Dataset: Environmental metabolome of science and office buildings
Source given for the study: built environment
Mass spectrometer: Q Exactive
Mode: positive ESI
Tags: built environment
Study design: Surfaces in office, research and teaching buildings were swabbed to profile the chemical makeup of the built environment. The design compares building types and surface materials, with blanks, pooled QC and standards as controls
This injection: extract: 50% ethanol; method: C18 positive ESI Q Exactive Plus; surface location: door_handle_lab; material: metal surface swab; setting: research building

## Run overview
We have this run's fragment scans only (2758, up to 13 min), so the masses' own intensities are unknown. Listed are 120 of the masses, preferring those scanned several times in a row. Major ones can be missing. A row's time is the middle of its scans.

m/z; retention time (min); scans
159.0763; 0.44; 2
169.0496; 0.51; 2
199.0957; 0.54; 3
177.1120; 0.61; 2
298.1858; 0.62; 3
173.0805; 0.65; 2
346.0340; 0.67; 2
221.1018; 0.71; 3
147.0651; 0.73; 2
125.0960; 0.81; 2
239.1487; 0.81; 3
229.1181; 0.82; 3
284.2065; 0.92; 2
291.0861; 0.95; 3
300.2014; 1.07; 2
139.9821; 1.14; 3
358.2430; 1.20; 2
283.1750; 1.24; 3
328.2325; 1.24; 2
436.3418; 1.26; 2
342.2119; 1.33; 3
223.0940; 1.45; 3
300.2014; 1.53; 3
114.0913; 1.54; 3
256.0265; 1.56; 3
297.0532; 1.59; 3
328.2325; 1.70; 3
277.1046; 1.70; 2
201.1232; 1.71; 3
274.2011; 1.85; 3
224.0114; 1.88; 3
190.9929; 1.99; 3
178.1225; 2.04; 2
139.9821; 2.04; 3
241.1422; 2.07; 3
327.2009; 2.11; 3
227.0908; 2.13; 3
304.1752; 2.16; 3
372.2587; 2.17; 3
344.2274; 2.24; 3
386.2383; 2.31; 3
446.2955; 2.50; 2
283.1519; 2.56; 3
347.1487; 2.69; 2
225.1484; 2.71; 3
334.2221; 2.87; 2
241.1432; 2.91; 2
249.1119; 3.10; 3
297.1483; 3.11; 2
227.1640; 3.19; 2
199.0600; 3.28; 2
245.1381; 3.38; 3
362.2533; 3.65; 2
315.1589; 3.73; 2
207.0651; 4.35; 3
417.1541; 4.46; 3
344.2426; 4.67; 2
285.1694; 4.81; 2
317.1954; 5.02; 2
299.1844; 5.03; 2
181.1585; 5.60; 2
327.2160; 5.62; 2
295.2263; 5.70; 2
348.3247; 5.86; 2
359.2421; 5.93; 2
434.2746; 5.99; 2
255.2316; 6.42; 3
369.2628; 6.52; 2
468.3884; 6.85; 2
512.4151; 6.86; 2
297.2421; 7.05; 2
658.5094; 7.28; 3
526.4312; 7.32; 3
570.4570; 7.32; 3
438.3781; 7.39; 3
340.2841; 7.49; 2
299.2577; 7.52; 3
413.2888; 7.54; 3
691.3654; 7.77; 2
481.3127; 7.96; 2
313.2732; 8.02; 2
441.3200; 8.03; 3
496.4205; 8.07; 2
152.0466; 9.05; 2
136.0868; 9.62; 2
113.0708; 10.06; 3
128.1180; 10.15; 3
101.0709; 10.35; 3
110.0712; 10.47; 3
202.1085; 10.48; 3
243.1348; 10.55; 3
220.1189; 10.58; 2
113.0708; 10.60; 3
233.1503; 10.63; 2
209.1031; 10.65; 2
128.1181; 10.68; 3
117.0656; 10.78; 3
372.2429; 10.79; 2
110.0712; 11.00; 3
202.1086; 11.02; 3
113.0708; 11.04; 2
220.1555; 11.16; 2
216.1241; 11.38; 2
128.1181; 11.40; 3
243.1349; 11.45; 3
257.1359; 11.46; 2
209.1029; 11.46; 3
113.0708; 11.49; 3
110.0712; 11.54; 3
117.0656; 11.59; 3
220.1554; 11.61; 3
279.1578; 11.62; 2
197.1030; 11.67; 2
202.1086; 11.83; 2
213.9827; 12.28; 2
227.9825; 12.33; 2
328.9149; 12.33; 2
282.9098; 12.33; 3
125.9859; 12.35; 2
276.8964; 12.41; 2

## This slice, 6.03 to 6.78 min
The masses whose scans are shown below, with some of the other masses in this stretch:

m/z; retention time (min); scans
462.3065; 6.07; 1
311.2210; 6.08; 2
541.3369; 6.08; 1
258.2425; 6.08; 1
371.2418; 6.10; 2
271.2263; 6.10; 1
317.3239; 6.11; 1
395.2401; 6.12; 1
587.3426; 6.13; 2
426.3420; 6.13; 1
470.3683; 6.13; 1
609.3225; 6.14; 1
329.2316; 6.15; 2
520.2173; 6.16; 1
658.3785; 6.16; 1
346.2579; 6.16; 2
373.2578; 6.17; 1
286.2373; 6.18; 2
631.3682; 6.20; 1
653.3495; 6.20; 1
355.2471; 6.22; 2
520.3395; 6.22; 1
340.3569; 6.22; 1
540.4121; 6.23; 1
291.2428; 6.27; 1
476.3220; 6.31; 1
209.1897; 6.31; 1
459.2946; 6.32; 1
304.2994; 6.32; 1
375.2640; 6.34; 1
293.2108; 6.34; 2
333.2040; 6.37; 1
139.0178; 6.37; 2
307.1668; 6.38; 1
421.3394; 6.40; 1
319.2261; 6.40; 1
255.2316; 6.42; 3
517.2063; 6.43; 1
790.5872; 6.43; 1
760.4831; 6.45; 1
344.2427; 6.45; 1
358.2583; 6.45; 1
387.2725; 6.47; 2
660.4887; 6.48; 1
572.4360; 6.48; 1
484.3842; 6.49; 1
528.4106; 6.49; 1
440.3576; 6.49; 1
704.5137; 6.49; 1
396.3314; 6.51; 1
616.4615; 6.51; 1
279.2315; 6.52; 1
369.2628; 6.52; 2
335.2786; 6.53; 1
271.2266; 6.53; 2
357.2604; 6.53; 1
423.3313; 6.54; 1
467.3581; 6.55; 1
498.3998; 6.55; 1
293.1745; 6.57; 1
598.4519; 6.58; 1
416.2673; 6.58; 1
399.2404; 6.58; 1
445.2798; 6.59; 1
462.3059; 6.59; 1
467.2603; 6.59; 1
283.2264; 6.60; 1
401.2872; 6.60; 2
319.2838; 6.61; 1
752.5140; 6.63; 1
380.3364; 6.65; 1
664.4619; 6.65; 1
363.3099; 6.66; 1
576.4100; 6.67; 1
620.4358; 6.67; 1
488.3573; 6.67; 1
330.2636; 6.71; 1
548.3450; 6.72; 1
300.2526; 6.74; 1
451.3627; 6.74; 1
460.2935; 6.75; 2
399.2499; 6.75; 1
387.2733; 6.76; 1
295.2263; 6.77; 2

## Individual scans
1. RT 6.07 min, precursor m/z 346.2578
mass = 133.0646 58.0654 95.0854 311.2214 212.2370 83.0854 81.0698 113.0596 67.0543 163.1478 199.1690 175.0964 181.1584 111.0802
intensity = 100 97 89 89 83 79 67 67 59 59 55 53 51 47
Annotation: Ion formula probably C18H36NO5+. A better scan would help confirm this.
Peak formulas, by exact mass:
  311.2214: C18H31O4+ (loss of H2O + NH3)
  212.2370: C14H30N+
  199.1690: C12H23O2+
  181.1584: C12H21O+
  175.0964: C8H15O4+
  163.1478: C12H19+
  133.0646: C9H9O+
  113.0596: C6H9O2+
  111.0802: C7H11O+
  95.0854: C7H11+
  83.0854: C6H11+
  81.0698: C6H9+
  67.0543: C5H7+
  58.0654: C3H8N+

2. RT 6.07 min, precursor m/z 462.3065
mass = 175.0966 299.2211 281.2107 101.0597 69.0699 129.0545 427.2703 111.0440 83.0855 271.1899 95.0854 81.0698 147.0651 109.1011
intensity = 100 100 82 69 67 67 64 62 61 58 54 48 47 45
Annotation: Tentative formulas, best first: C23H44NO8+, score 0.39. Losses from the precursor: H2O + NH3 to 427.2703. Fragments with one fitting formula: 147.0651 C6H11O4+, 129.0545 C6H9O3+, 111.0440 C6H7O2+, 109.1011 C8H13+, 101.0597 C5H9O2+, 95.0854 C7H11+, 83.0855 C6H11+, 81.0698 C6H9+, 69.0699 C5H9+.

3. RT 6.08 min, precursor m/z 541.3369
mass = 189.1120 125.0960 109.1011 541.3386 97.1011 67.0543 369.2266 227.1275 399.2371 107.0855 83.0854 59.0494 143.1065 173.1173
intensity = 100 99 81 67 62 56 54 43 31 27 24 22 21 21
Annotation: Ion formula probably C29H49O9+. A better scan would help confirm this.
Peak formulas, by exact mass:
  541.3386: C29H49O9+ precursor
  399.2371: C21H35O7+
  369.2266: C20H33O6+
  227.1275: C12H19O4+
  189.1120: C9H17O4+
  173.1173: C9H17O3+
  143.1065: C8H15O2+
  125.0960: C8H13O+
  109.1011: C8H13+
  107.0855: C8H11+
  97.1011: C7H13+
  83.0854: C6H11+
  67.0543: C5H7+
  59.0494: C3H7O+

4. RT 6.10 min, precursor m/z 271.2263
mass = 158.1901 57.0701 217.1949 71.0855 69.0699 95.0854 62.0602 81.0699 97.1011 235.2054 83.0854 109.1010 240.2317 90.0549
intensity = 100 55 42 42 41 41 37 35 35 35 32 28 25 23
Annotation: The ion is C16H31O3+.
Peak formulas, by exact mass:
  235.2054: C16H27O+ (loss of 2 H2O)
  217.1949: C16H25+ (loss of 3 H2O)
  109.1010: C8H13+
  97.1011: C7H13+
  95.0854: C7H11+
  83.0854: C6H11+
  81.0699: C6H9+
  71.0855: C5H11+
  69.0699: C5H9+
  57.0701: C4H9+

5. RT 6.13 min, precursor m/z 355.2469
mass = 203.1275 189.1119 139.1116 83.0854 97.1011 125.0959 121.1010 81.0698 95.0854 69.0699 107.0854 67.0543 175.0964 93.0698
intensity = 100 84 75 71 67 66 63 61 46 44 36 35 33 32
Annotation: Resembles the [M+H]+ spectrum of FA 18:2;O (m/z 297.2424); the precursor differs by +C2H2O2. (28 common, 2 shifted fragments) Likely C20H34O5, observed as [M+H]+. The scaffold is a hypothesis.
Peak formulas, by exact mass:
  189.1119: C9H17O4+
  139.1116: C9H15O+
  125.0959: C8H13O+
  121.1010: C9H13+
  107.0854: C8H11+
  97.1011: C7H13+
  95.0854: C7H11+
  93.0698: C7H9+
  83.0854: C6H11+
  81.0698: C6H9+
  69.0699: C5H9+
  67.0543: C5H7+

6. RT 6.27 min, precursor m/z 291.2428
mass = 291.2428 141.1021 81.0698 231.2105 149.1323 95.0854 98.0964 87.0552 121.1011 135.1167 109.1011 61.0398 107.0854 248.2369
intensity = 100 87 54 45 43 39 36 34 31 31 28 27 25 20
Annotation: Ion formula probably C18H31N2O+.
Peak formulas, by exact mass:
  291.2428: C18H31N2O+ precursor
  248.2369: C17H30N+ (loss of HNCO)
  231.2105: C17H27+ (loss of CH4N2O)
  149.1323: C11H17+
  141.1021: C7H13N2O+
  135.1167: C10H15+
  121.1011: C9H13+
  109.1011: C8H13+
  107.0854: C8H11+
  98.0964: C6H12N+
  95.0854: C7H11+
  87.0552: C3H7N2O+
  81.0698: C6H9+

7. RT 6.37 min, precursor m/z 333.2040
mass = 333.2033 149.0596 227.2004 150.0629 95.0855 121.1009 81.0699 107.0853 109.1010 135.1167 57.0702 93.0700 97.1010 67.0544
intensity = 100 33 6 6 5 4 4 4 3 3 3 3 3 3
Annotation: Likely formula C18H30O4 ([M+Na]+, ion C18H30NaO4+).
Peak formulas, by exact mass:
  333.2033: C18H30NaO4+ precursor
  227.2004: C14H27O2+
  149.0596: C9H9O2+
  135.1167: C10H15+
  121.1009: C9H13+
  109.1010: C8H13+
  107.0853: C8H11+
  97.1010: C7H13+
  95.0855: C7H11+
  93.0700: C7H9+
  81.0699: C6H9+
  67.0544: C5H7+
  57.0702: C4H9+

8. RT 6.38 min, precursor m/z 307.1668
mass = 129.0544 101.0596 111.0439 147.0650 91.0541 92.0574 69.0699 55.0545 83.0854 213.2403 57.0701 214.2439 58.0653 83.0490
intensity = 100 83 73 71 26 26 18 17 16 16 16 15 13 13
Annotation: Fragments with one fitting formula: 147.0650 C6H11O4+, 129.0544 C6H9O3+, 111.0439 C6H7O2+, 101.0596 C5H9O2+, 91.0541 C7H7+, 83.0854 C6H11+, 83.0490 C5H7O+, 69.0699 C5H9+, 58.0653 C3H8N+, 57.0701 C4H9+, 55.0545 C4H7+.

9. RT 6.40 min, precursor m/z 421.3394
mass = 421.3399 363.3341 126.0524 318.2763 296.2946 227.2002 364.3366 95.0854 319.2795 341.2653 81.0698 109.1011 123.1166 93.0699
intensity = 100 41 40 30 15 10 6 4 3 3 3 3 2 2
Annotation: Tentatively pendecamaine, CCCCCCCCCCCCCCCC(=O)NCCC[N+](C)(C)CC(=O)[O-] or a related isomer (C23H46N2O3, [M+Na]+).
Peak formulas, by exact mass:
  421.3399: C23H46N2NaO3+ precursor
  363.3341: C21H44N2NaO+ (loss of C2H2O2)
  318.2763: C19H37NNaO+
  296.2946: C19H38NO+
  227.2002: C14H27O2+
  126.0524: C4H9NNaO2+
  123.1166: C9H15+
  109.1011: C8H13+
  95.0854: C7H11+
  93.0699: C7H9+
  81.0698: C6H9+

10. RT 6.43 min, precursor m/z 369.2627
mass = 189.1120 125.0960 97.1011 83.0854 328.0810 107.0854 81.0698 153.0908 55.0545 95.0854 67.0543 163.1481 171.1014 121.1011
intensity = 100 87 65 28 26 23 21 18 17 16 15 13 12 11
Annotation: Ion formula probably C21H37O5+.
Peak formulas, by exact mass:
  189.1120: C9H17O4+
  171.1014: C9H15O3+
  163.1481: C12H19+
  153.0908: C9H13O2+
  125.0960: C8H13O+
  121.1011: C9H13+
  107.0854: C8H11+
  97.1011: C7H13+
  95.0854: C7H11+
  83.0854: C6H11+
  81.0698: C6H9+
  67.0543: C5H7+
  55.0545: C4H7+

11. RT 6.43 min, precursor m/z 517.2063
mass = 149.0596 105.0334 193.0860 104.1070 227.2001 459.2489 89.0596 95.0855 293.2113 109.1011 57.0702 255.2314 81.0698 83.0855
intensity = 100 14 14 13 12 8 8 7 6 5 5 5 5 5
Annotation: Ion formula probably C27H33O10+.
Peak formulas, by exact mass:
  193.0860: C11H13O3+
  149.0596: C9H9O2+
  109.1011: C8H13+
  105.0334: C7H5O+
  95.0855: C7H11+
  89.0596: C4H9O2+
  83.0855: C6H11+
  81.0698: C6H9+
  57.0702: C4H9+
Structure candidates for C27H32O10 [M+H]+, most likely first:
  O=C(CCCC(=O)OCCOCCOC(=O)c1ccccc1)OCCOCCOC(=O)c1ccccc1 (in silico), p=0.11
  none of these, p=0.89

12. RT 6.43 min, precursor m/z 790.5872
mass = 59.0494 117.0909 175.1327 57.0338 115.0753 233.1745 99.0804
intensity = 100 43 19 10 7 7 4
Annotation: Likely CC(O)COC(C)COC(C)COC(C)COC(C)COC(C)COC(C)COC(C)COC(C)COC(C)COC(C)COC(C)COC(C)CO (C39H80O14, [M+NH4]+).
Peak formulas, by exact mass:
  233.1745: C12H25O4+
  175.1327: C9H19O3+
  117.0909: C6H13O2+
  115.0753: C6H11O2+
  99.0804: C6H11O+
  59.0494: C3H7O+
  57.0338: C3H5O+
Structure candidates for C39H80O14 [M+NH4]+, most likely first:
  CC(O)COC(C)COC(C)COC(C)COC(C)COC(C)COC(C)COC(C)COC(C)COC(C)COC(C)COC(C)COC(C)CO, p=0.77
  none of these, p=0.23

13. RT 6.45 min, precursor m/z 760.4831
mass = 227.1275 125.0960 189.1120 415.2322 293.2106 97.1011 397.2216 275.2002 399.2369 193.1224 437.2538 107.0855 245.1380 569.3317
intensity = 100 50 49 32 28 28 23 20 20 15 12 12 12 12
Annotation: Likely formula C39H66O13 ([M+NH4]+, ion C39H70NO13+).
Peak formulas, by exact mass:
  569.3317: C30H49O10+
  437.2538: C24H37O7+
  415.2322: C21H35O8+
  399.2369: C21H35O7+
  397.2216: C21H33O7+
  293.2106: C18H29O3+
  275.2002: C18H27O2+
  245.1380: C12H21O5+
  227.1275: C12H19O4+
  193.1224: C12H17O2+
  189.1120: C9H17O4+
  125.0960: C8H13O+
  107.0855: C8H11+
  97.1011: C7H13+

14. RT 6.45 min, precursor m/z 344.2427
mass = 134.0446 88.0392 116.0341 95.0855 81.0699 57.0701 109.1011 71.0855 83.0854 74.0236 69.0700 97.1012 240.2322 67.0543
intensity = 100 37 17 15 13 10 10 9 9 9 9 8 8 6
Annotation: Tentatively N-Myristoyl Aspartic acid, CCCCCCCCCCCCCC(=O)NC(CC(=O)O)C(=O)O or a related isomer (C18H33NO5, [M+H]+).
Peak formulas, by exact mass:
  240.2322: C15H30NO+
  134.0446: C4H8NO4+
  116.0341: C4H6NO3+
  109.1011: C8H13+
  97.1012: C7H13+
  95.0855: C7H11+
  88.0392: C3H6NO2+
  83.0854: C6H11+
  81.0699: C6H9+
  74.0236: C2H4NO2+
  71.0855: C5H11+
  69.0700: C5H9+
  67.0543: C5H7+
  57.0701: C4H9+

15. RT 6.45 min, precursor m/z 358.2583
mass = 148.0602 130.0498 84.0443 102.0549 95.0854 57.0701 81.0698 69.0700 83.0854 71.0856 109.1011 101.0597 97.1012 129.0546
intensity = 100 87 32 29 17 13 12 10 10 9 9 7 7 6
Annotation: [M+H]+ of C19H35NO5; probably 2-(tetradecanoylamino)pentanedioic acid, CCCCCCCCCCCCCC(=O)NC(CCC(=O)O)C(=O)O or a near isomer.
Peak formulas, by exact mass:
  148.0602: C5H10NO4+
  130.0498: C5H8NO3+
  129.0546: C6H9O3+
  109.1011: C8H13+
  102.0549: C4H8NO2+
  101.0597: C5H9O2+
  97.1012: C7H13+
  95.0854: C7H11+
  84.0443: C4H6NO+
  83.0854: C6H11+
  81.0698: C6H9+
  71.0856: C5H11+
  69.0700: C5H9+
  57.0701: C4H9+

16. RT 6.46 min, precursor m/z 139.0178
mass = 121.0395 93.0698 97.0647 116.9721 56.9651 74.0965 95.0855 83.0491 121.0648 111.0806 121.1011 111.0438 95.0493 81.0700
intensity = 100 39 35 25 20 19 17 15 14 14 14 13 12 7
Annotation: Not annotated.

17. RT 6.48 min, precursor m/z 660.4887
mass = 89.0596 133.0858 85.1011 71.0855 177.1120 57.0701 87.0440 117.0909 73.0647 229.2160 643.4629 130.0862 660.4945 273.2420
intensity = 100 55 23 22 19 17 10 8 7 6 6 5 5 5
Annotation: Tentatively CCCCCCCCCCOCCOCCOCCOCCOCCOCCOCCOCCOCCOCCOCCO or a related isomer (C32H66O12, [M+NH4]+).
Peak formulas, by exact mass:
  660.4945: C32H70NO12+ precursor
  643.4629: C32H67O12+ (loss of NH3)
  273.2420: C16H33O3+
  229.2160: C14H29O2+
  177.1120: C8H17O4+
  133.0858: C6H13O3+
  117.0909: C6H13O2+
  89.0596: C4H9O2+
  87.0440: C4H7O2+
  85.1011: C6H13+
  73.0647: C4H9O+
  71.0855: C5H11+
  57.0701: C4H9+

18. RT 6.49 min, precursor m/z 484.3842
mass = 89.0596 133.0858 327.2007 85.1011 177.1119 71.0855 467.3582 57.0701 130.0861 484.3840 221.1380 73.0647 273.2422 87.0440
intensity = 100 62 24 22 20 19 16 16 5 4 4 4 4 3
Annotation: Tentatively CCCCCCCCCCOCCOCCOCCOCCOCCOCCOCCO or a related isomer (C24H50O8, [M+NH4]+).
Peak formulas, by exact mass:
  484.3840: C24H54NO8+ precursor
  467.3582: C24H51O8+ (loss of NH3)
  327.2007: C14H31O8+
  177.1119: C8H17O4+
  133.0858: C6H13O3+
  89.0596: C4H9O2+
  85.1011: C6H13+
  71.0855: C5H11+
  57.0701: C4H9+

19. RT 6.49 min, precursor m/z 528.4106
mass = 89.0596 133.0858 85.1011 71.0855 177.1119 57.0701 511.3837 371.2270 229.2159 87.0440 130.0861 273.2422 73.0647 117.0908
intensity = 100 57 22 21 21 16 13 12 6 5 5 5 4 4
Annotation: [M+NH4]+ of C26H54O9; probably CCCCCCCCCCOCCOCCOCCOCCOCCOCCOCCOCCO or a near isomer.
Peak formulas, by exact mass:
  511.3837: C26H55O9+ (loss of NH3)
  371.2270: C16H35O9+
  273.2422: C16H33O3+
  229.2159: C14H29O2+
  177.1119: C8H17O4+
  133.0858: C6H13O3+
  117.0908: C6H13O2+
  89.0596: C4H9O2+
  87.0440: C4H7O2+
  85.1011: C6H13+
  73.0647: C4H9O+
  71.0855: C5H11+
  57.0701: C4H9+

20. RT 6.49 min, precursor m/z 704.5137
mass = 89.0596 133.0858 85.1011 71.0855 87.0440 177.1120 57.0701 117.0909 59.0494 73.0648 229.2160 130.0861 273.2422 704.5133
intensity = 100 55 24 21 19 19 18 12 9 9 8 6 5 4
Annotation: Tentatively CCCCCCCCCCOCCOCCOCCOCCOCCOCCOCCOCCOCCOCCOCCOCCO or a related isomer (C34H70O13, [M+NH4]+). Class: Organooxygen compounds.
Peak formulas, by exact mass:
  704.5133: C34H74NO13+ precursor
  273.2422: C16H33O3+
  229.2160: C14H29O2+
  177.1120: C8H17O4+
  133.0858: C6H13O3+
  117.0909: C6H13O2+
  89.0596: C4H9O2+
  87.0440: C4H7O2+
  85.1011: C6H13+
  73.0648: C4H9O+
  71.0855: C5H11+
  59.0494: C3H7O+
  57.0701: C4H9+

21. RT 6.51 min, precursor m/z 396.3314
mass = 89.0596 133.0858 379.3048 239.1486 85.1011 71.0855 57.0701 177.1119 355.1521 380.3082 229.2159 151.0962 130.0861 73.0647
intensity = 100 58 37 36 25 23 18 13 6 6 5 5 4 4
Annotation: Tentatively 2-[2-[2-[2-(2-decoxyethoxy)ethoxy]ethoxy]ethoxy]ethanol, CCCCCCCCCCOCCOCCOCCOCCOCCO or a related isomer (C20H42O6, [M+NH4]+). Class: Organooxygen compounds.
Peak formulas, by exact mass:
  379.3048: C20H43O6+ (loss of NH3)
  239.1486: C10H23O6+
  177.1119: C8H17O4+
  151.0962: C6H15O4+
  133.0858: C6H13O3+
  89.0596: C4H9O2+
  85.1011: C6H13+
  71.0855: C5H11+
  57.0701: C4H9+

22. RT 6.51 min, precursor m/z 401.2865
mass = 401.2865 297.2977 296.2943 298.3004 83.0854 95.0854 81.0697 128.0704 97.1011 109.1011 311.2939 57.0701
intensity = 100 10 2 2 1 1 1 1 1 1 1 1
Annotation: Ion formula probably C20H42NaO6+. This ion alone may not settle the call.

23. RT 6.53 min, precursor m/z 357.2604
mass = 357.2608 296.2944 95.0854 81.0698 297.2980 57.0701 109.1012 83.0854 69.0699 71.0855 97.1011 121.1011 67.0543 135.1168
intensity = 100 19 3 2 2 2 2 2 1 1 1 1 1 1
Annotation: Ion formula probably C18H38NaO5+.

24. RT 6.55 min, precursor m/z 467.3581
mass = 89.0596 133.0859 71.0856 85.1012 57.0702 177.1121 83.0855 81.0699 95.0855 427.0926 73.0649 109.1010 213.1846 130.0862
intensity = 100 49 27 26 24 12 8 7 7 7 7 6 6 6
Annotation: Appears at about the same time as scan 18, and together they fit one molecule, C24H50O8, as [M+NH4]+ there and [M+H]+ here. So this ion is probably C24H51O8+.
Peak formulas, by exact mass:
  213.1846: C13H25O2+
  177.1121: C8H17O4+
  133.0859: C6H13O3+
  109.1010: C8H13+
  95.0855: C7H11+
  89.0596: C4H9O2+
  85.1012: C6H13+
  83.0855: C6H11+
  81.0699: C6H9+
  73.0649: C4H9O+
  71.0856: C5H11+
  57.0702: C4H9+

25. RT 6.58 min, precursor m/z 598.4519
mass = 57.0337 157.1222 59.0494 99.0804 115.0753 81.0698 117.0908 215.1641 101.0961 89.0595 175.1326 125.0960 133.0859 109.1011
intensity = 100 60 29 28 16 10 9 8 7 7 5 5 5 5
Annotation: Likely formula C30H60O10 ([M+NH4]+, ion C30H64NO10+).
Peak formulas, by exact mass:
  215.1641: C12H23O3+
  175.1326: C9H19O3+
  157.1222: C9H17O2+
  133.0859: C6H13O3+
  125.0960: C8H13O+
  117.0908: C6H13O2+
  115.0753: C6H11O2+
  109.1011: C8H13+
  101.0961: C6H13O+
  99.0804: C6H11O+
  89.0595: C4H9O2+
  81.0698: C6H9+
  59.0494: C3H7O+
  57.0337: C3H5O+
Structure candidates for C30H60O10 [M+NH4]+, most likely first:
  C=CCOCC(C)OCC(C)OCC(C)OCC(C)OCC(C)OCC(C)OCC(C)OCC(C)OCC(C)O (in silico), p=0.07
  C=CCOC(C)COC(C)COC(C)COC(C)COC(C)COC(C)COC(C)COC(C)COC(C)CO (in silico), p=0.04
  none of these, p=0.89

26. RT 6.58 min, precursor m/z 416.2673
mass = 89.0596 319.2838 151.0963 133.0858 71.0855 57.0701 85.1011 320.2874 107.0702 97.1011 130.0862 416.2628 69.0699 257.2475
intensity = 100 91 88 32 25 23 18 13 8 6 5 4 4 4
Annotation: Tentatively 2-[2-(2-dodecoxyethoxy)ethoxy]ethyl hydrogen sulfate, CCCCCCCCCCCCOCCOCCOCCOS(=O)(=O)O or a related isomer (C18H38O7S, [M+NH4]+). Class: Organic sulfuric acids and derivatives.
Peak formulas, by exact mass:
  416.2628: C18H42NO7S+ precursor
  319.2838: C18H39O4+ (loss of H3NO3S)
  151.0963: C6H15O4+
  133.0858: C6H13O3+
  107.0702: C4H11O3+
  97.1011: C7H13+
  89.0596: C4H9O2+
  85.1011: C6H13+
  71.0855: C5H11+
  57.0701: C4H9+

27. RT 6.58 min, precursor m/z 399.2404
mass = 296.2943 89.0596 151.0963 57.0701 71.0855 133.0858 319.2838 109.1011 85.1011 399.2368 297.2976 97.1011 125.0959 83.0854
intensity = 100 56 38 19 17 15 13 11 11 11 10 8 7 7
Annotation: Appears at about the same time as scan 26, and together they fit one molecule, C18H38O7S, as [M+NH4]+ there and [M+H]+ here. The ion is then C18H39O7S+.
Peak formulas, by exact mass:
  399.2368: C18H39O7S+ precursor
  319.2838: C18H39O4+ (loss of SO3)
  151.0963: C6H15O4+
  133.0858: C6H13O3+
  125.0959: C8H13O+
  109.1011: C8H13+
  97.1011: C7H13+
  89.0596: C4H9O2+
  85.1011: C6H13+
  83.0854: C6H11+
  71.0855: C5H11+
  57.0701: C4H9+
Structure candidates for C18H38O7S [M+H]+, most likely first:
  2-[2-(2-dodecoxyethoxy)ethoxy]ethyl hydrogen sulfate, CCCCCCCCCCCCOCCOCCOCCOS(=O)(=O)O, p=0.43
  none of these, p=0.57

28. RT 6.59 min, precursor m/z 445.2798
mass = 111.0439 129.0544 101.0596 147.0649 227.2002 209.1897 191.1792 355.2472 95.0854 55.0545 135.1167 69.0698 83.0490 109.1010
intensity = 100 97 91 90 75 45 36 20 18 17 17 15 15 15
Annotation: Ion formula probably C23H41O8+.
Peak formulas, by exact mass:
  355.2472: C20H35O5+ (loss of C3H6O3)
  227.2002: C14H27O2+
  209.1897: C14H25O+
  191.1792: C14H23+
  147.0649: C6H11O4+
  135.1167: C10H15+
  129.0544: C6H9O3+
  111.0439: C6H7O2+
  109.1010: C8H13+
  101.0596: C5H9O2+
  95.0854: C7H11+
  83.0490: C5H7O+
  69.0698: C5H9+
  55.0545: C4H7+
Structure candidates for C23H40O8 [M+H]+, most likely first:
  CCCCCOC(=O)CCCCC(=O)OCCCCOC(=O)CCC(=O)OCCCC, p=0.38
  none of these, p=0.62

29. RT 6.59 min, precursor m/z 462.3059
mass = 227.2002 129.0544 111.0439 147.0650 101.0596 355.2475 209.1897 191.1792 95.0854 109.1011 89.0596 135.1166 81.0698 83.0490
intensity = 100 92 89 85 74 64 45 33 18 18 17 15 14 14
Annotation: Ion formula probably C23H44NO8+.
Peak formulas, by exact mass:
  355.2475: C20H35O5+
  227.2002: C14H27O2+
  209.1897: C14H25O+
  191.1792: C14H23+
  147.0650: C6H11O4+
  135.1166: C10H15+
  129.0544: C6H9O3+
  111.0439: C6H7O2+
  109.1011: C8H13+
  101.0596: C5H9O2+
  95.0854: C7H11+
  89.0596: C4H9O2+
  83.0490: C5H7O+
  81.0698: C6H9+

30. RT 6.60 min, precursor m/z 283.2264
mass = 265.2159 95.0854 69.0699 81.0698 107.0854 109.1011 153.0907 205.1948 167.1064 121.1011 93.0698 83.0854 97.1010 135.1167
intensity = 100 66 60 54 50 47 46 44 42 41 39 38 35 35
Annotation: Losses from the precursor: H2O to 265.2159. Fragments with one fitting formula: 135.1167 C10H15+, 121.1011 C9H13+, 109.1011 C8H13+, 107.0854 C8H11+, 97.1010 C7H13+, 95.0854 C7H11+, 93.0698 C7H9+, 83.0854 C6H11+, 81.0698 C6H9+, 69.0699 C5H9+.

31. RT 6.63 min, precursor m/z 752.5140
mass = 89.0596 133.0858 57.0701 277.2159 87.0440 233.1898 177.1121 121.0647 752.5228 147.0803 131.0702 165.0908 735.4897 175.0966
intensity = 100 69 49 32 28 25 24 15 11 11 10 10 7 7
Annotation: Likely CC(C)(C)CC(C)(C)c1ccc(OCCOCCOCCOCCOCCOCCOCCOCCOCCOCCOCCOCCO)cc1 (C38H70O13, [M+NH4]+).
Peak formulas, by exact mass:
  752.5228: C38H74NO13+ precursor
  735.4897: C38H71O13+ (loss of NH3)
  277.2159: C18H29O2+ from *CCOCCOc1ccc(C(C)(C)CC(C)(C)C)cc1
  233.1898: C16H25O+ from *CCOc1ccc(C(C)(C)CC(C)(C)C)cc1
  177.1121: C8H17O4+ from *CCOCCOCCOCCO
  175.0966: C8H15O4+
  165.0908: C10H13O2+
  147.0803: C10H11O+
  133.0858: C6H13O3+ from *CCOCCOCCO
  131.0702: C6H11O3+
  121.0647: C8H9O+
  89.0596: C4H9O2+ from *CCOCCO
  87.0440: C4H7O2+
  57.0701: C4H9+ from *C(C)(C)C
Structure candidates for C38H70O13 [M+NH4]+, most likely first:
  CC(C)(C)CC(C)(C)c1ccc(OCCOCCOCCOCCOCCOCCOCCOCCOCCOCCOCCOCCO)cc1, p=0.74
  CCCCCCCCc1ccc(OCCOCCOCCOCCOCCOCCOCCOCCOCCOCCOCCOCCO)cc1, p=0.04
  none of these, p=0.22

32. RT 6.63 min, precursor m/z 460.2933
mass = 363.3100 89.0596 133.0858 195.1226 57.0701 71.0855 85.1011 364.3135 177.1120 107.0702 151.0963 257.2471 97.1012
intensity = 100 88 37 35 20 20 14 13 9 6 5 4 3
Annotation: Tentatively CCCCCCCCCCCCOCCOCCOCCOCCOS(=O)(=O)O or a related isomer (C20H42O8S, [M+NH4]+).
Peak formulas, by exact mass:
  363.3100: C20H43O5+ (loss of H3NO3S)
  195.1226: C8H19O5+
  177.1120: C8H17O4+
  151.0963: C6H15O4+
  133.0858: C6H13O3+
  107.0702: C4H11O3+
  89.0596: C4H9O2+
  85.1011: C6H13+
  71.0855: C5H11+
  57.0701: C4H9+

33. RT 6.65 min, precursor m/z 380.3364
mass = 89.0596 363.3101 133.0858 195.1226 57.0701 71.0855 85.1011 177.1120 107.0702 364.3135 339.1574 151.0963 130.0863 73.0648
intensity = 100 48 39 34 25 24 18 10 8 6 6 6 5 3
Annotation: [M+NH4]+ of C20H42O5; probably 3,6,9,12-Tetraoxatetracosan-1-ol, CCCCCCCCCCCCOCCOCCOCCOCCO or a near isomer.
Peak formulas, by exact mass:
  363.3101: C20H43O5+ (loss of NH3)
  195.1226: C8H19O5+
  151.0963: C6H15O4+
  107.0702: C4H11O3+
  85.1011: C6H13+
  71.0855: C5H11+
  57.0701: C4H9+

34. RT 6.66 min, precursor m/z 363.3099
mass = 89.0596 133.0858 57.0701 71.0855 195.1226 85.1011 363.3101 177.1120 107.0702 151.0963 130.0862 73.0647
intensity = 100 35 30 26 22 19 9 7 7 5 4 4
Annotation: Appears at about the same time as scan 33, and together they fit one molecule, C20H42O5, as [M+NH4]+ there and [M+H]+ here. C20H42O5, seen as [M+H]+. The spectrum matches 3,6,9,12-Tetraoxatetracosan-1-ol, CCCCCCCCCCCCOCCOCCOCCOCCO (MSI level 2). Chain, branch and double-bond positions are not determined.
Peak formulas, by exact mass:
  363.3101: C20H43O5+ precursor
  195.1226: C8H19O5+
  151.0963: C6H15O4+
  107.0702: C4H11O3+
  85.1011: C6H13+
  73.0647: C4H9O+
  71.0855: C5H11+
  57.0701: C4H9+

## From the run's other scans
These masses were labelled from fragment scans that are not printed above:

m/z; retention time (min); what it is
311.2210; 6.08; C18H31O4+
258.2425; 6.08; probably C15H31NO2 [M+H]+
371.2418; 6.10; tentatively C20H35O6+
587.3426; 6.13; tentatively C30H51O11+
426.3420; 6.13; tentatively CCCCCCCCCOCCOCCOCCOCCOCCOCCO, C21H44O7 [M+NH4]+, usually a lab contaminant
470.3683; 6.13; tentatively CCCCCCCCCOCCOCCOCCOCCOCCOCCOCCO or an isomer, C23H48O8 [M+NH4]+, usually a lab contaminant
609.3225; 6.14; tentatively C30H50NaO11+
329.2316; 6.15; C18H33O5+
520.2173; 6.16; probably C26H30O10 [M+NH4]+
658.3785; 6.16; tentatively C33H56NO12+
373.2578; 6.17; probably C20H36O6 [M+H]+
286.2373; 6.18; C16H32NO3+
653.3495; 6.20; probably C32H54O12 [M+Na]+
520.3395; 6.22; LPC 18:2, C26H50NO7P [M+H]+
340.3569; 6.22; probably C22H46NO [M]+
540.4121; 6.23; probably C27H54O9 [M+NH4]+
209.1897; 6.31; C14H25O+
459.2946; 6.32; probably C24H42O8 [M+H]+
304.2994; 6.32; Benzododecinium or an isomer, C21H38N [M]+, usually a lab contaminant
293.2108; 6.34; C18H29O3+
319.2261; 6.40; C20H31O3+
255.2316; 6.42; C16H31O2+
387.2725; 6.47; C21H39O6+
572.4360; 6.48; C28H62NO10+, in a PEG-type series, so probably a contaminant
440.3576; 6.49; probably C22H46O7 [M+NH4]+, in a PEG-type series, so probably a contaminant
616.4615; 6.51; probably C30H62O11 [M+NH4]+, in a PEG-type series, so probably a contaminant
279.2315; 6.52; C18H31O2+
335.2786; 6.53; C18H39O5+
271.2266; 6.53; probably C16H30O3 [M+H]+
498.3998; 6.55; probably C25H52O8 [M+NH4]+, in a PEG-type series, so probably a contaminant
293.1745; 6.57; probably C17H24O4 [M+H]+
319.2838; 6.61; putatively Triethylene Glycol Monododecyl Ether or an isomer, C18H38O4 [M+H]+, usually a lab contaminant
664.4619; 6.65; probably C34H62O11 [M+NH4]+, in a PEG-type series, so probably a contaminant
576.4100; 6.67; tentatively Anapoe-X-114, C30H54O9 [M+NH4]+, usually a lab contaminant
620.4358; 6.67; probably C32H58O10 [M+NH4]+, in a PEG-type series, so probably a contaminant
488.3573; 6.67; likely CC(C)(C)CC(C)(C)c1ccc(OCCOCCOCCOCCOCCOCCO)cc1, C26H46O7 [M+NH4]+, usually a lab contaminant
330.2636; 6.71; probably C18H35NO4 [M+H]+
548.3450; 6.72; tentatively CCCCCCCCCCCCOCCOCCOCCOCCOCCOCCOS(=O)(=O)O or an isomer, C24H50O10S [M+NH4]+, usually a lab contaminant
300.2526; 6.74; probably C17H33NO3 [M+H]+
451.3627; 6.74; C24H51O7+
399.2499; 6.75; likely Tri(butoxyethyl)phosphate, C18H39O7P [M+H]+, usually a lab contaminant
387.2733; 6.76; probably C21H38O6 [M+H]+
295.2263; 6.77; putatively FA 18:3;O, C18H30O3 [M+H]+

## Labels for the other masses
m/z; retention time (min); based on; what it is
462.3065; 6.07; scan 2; unlabelled
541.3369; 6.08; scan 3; tentatively C29H49O9+
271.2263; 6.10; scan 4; C16H31O3+
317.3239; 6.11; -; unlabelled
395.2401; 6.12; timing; probably [M+Na]+ of the molecule that gives 373.2578 (C20H36O6)
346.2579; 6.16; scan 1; tentatively C18H36NO5+
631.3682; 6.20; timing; probably [M+H]+ of the molecule that gives 653.3495 (C32H54O12)
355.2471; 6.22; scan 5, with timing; probably [M+H-H2O]+ of the molecule that gives 373.2578 (C20H36O6)
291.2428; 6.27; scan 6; tentatively C18H31N2O+
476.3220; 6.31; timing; probably [M+NH4]+ of the molecule that gives 459.2946 (C24H42O8)
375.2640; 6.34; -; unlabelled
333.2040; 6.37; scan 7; probably C18H30O4 [M+Na]+
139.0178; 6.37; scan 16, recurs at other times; unlabelled (perhaps background, or a peak's tail)
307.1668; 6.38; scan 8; unlabelled
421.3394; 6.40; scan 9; tentatively pendecamaine or an isomer, C23H46N2O3 [M+Na]+, usually a lab contaminant
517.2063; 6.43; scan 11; tentatively C27H33O10+
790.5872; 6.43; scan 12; likely CC(O)COC(C)COC(C)COC(C)COC(C)COC(C)COC(C)COC(C)COC(C)COC(C)COC(C)COC(C)COC(C)CO, C39H80O14 [M+NH4]+, usually a lab contaminant
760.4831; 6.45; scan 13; probably C39H66O13 [M+NH4]+
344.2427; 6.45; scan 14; tentatively N-Myristoyl Aspartic acid or an isomer, C18H33NO5 [M+H]+
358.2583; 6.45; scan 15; likely 2-(tetradecanoylamino)pentanedioic acid or an isomer, C19H35NO5 [M+H]+
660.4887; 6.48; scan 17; tentatively CCCCCCCCCCOCCOCCOCCOCCOCCOCCOCCOCCOCCOCCOCCO or an isomer, C32H66O12 [M+NH4]+, usually a lab contaminant
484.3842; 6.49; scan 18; tentatively CCCCCCCCCCOCCOCCOCCOCCOCCOCCOCCO or an isomer, C24H50O8 [M+NH4]+, usually a lab contaminant
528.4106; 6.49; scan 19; likely CCCCCCCCCCOCCOCCOCCOCCOCCOCCOCCOCCO or an isomer, C26H54O9 [M+NH4]+, usually a lab contaminant
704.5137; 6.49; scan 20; tentatively CCCCCCCCCCOCCOCCOCCOCCOCCOCCOCCOCCOCCOCCOCCOCCO or an isomer, C34H70O13 [M+NH4]+, usually a lab contaminant
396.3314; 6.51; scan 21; tentatively 2-[2-[2-[2-(2-decoxyethoxy)ethoxy]ethoxy]ethoxy]ethanol or an isomer, C20H42O6 [M+NH4]+, usually a lab contaminant
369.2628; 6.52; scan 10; tentatively C21H37O5+
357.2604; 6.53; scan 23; tentatively C18H38NaO5+
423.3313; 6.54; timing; probably [M+H]+ of the molecule that gives 440.3576 (C22H46O7), in a PEG-type series, so probably a contaminant
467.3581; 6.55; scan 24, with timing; probably [M+H]+ of the molecule that gives 484.3842 (tentatively CCCCCCCCCCOCCOCCOCCOCCOCCOCCOCCO or an isomer), usually a lab contaminant
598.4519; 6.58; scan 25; probably C30H60O10 [M+NH4]+
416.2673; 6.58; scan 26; tentatively 2-[2-(2-dodecoxyethoxy)ethoxy]ethyl hydrogen sulfate or an isomer, C18H38O7S [M+NH4]+, usually a lab contaminant
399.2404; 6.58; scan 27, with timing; probably [M+H]+ of the molecule that gives 416.2673 (C18H38O7S), usually a lab contaminant
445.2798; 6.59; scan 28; tentatively C23H41O8+
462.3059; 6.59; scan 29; tentatively C23H44NO8+
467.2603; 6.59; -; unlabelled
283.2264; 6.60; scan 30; unlabelled
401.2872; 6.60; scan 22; tentatively C20H42NaO6+
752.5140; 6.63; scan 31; likely CC(C)(C)CC(C)(C)c1ccc(OCCOCCOCCOCCOCCOCCOCCOCCOCCOCCOCCOCCO)cc1, C38H70O13 [M+NH4]+, usually a lab contaminant
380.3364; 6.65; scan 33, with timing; probably [M+NH4]+ of the molecule that gives 363.3099 (putatively 3,6,9,12-Tetraoxatetracosan-1-ol or an isomer), usually a lab contaminant
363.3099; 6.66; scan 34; putatively 3,6,9,12-Tetraoxatetracosan-1-ol or an isomer, C20H42O5 [M+H]+, usually a lab contaminant
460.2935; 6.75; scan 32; tentatively CCCCCCCCCCCCOCCOCCOCCOCCOS(=O)(=O)O or an isomer, C20H42O8S [M+NH4]+, usually a lab contaminant

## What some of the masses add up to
- At 6.17 min, 3 masses probably come from one molecule, C20H36O6: 373.2578 [M+H]+, 395.2401 [M+Na]+ and 355.2471 [M+H-H2O]+.
- At 6.20 min, 2 masses probably come from one molecule, C32H54O12: 653.3495 [M+Na]+ and 631.3682 [M+H]+.
- At 6.32 min, 2 masses probably come from one molecule, C24H42O8: 459.2946 [M+H]+ and 476.3220 [M+NH4]+.
- At 6.49 min, 2 masses probably come from one molecule, tentatively CCCCCCCCCCOCCOCCOCCOCCOCCOCCOCCO or an isomer (C24H50O8), usually a lab contaminant: 484.3842 [M+NH4]+ and 467.3581 [M+H]+.
- At 6.49 min, 2 masses probably come from one molecule, C22H46O7, in a PEG-type series, so probably a contaminant: 440.3576 [M+NH4]+ and 423.3313 [M+H]+.
- At 6.58 min, 2 masses probably come from one molecule, tentatively 2-[2-(2-dodecoxyethoxy)ethoxy]ethyl hydrogen sulfate or an isomer (C18H38O7S), usually a lab contaminant: 416.2673 [M+NH4]+ and 399.2404 [M+H]+.
- At 6.66 min, 2 masses probably come from one molecule, putatively 3,6,9,12-Tetraoxatetracosan-1-ol or an isomer (C20H42O5), usually a lab contaminant: 363.3099 [M+H]+ and 380.3364 [M+NH4]+.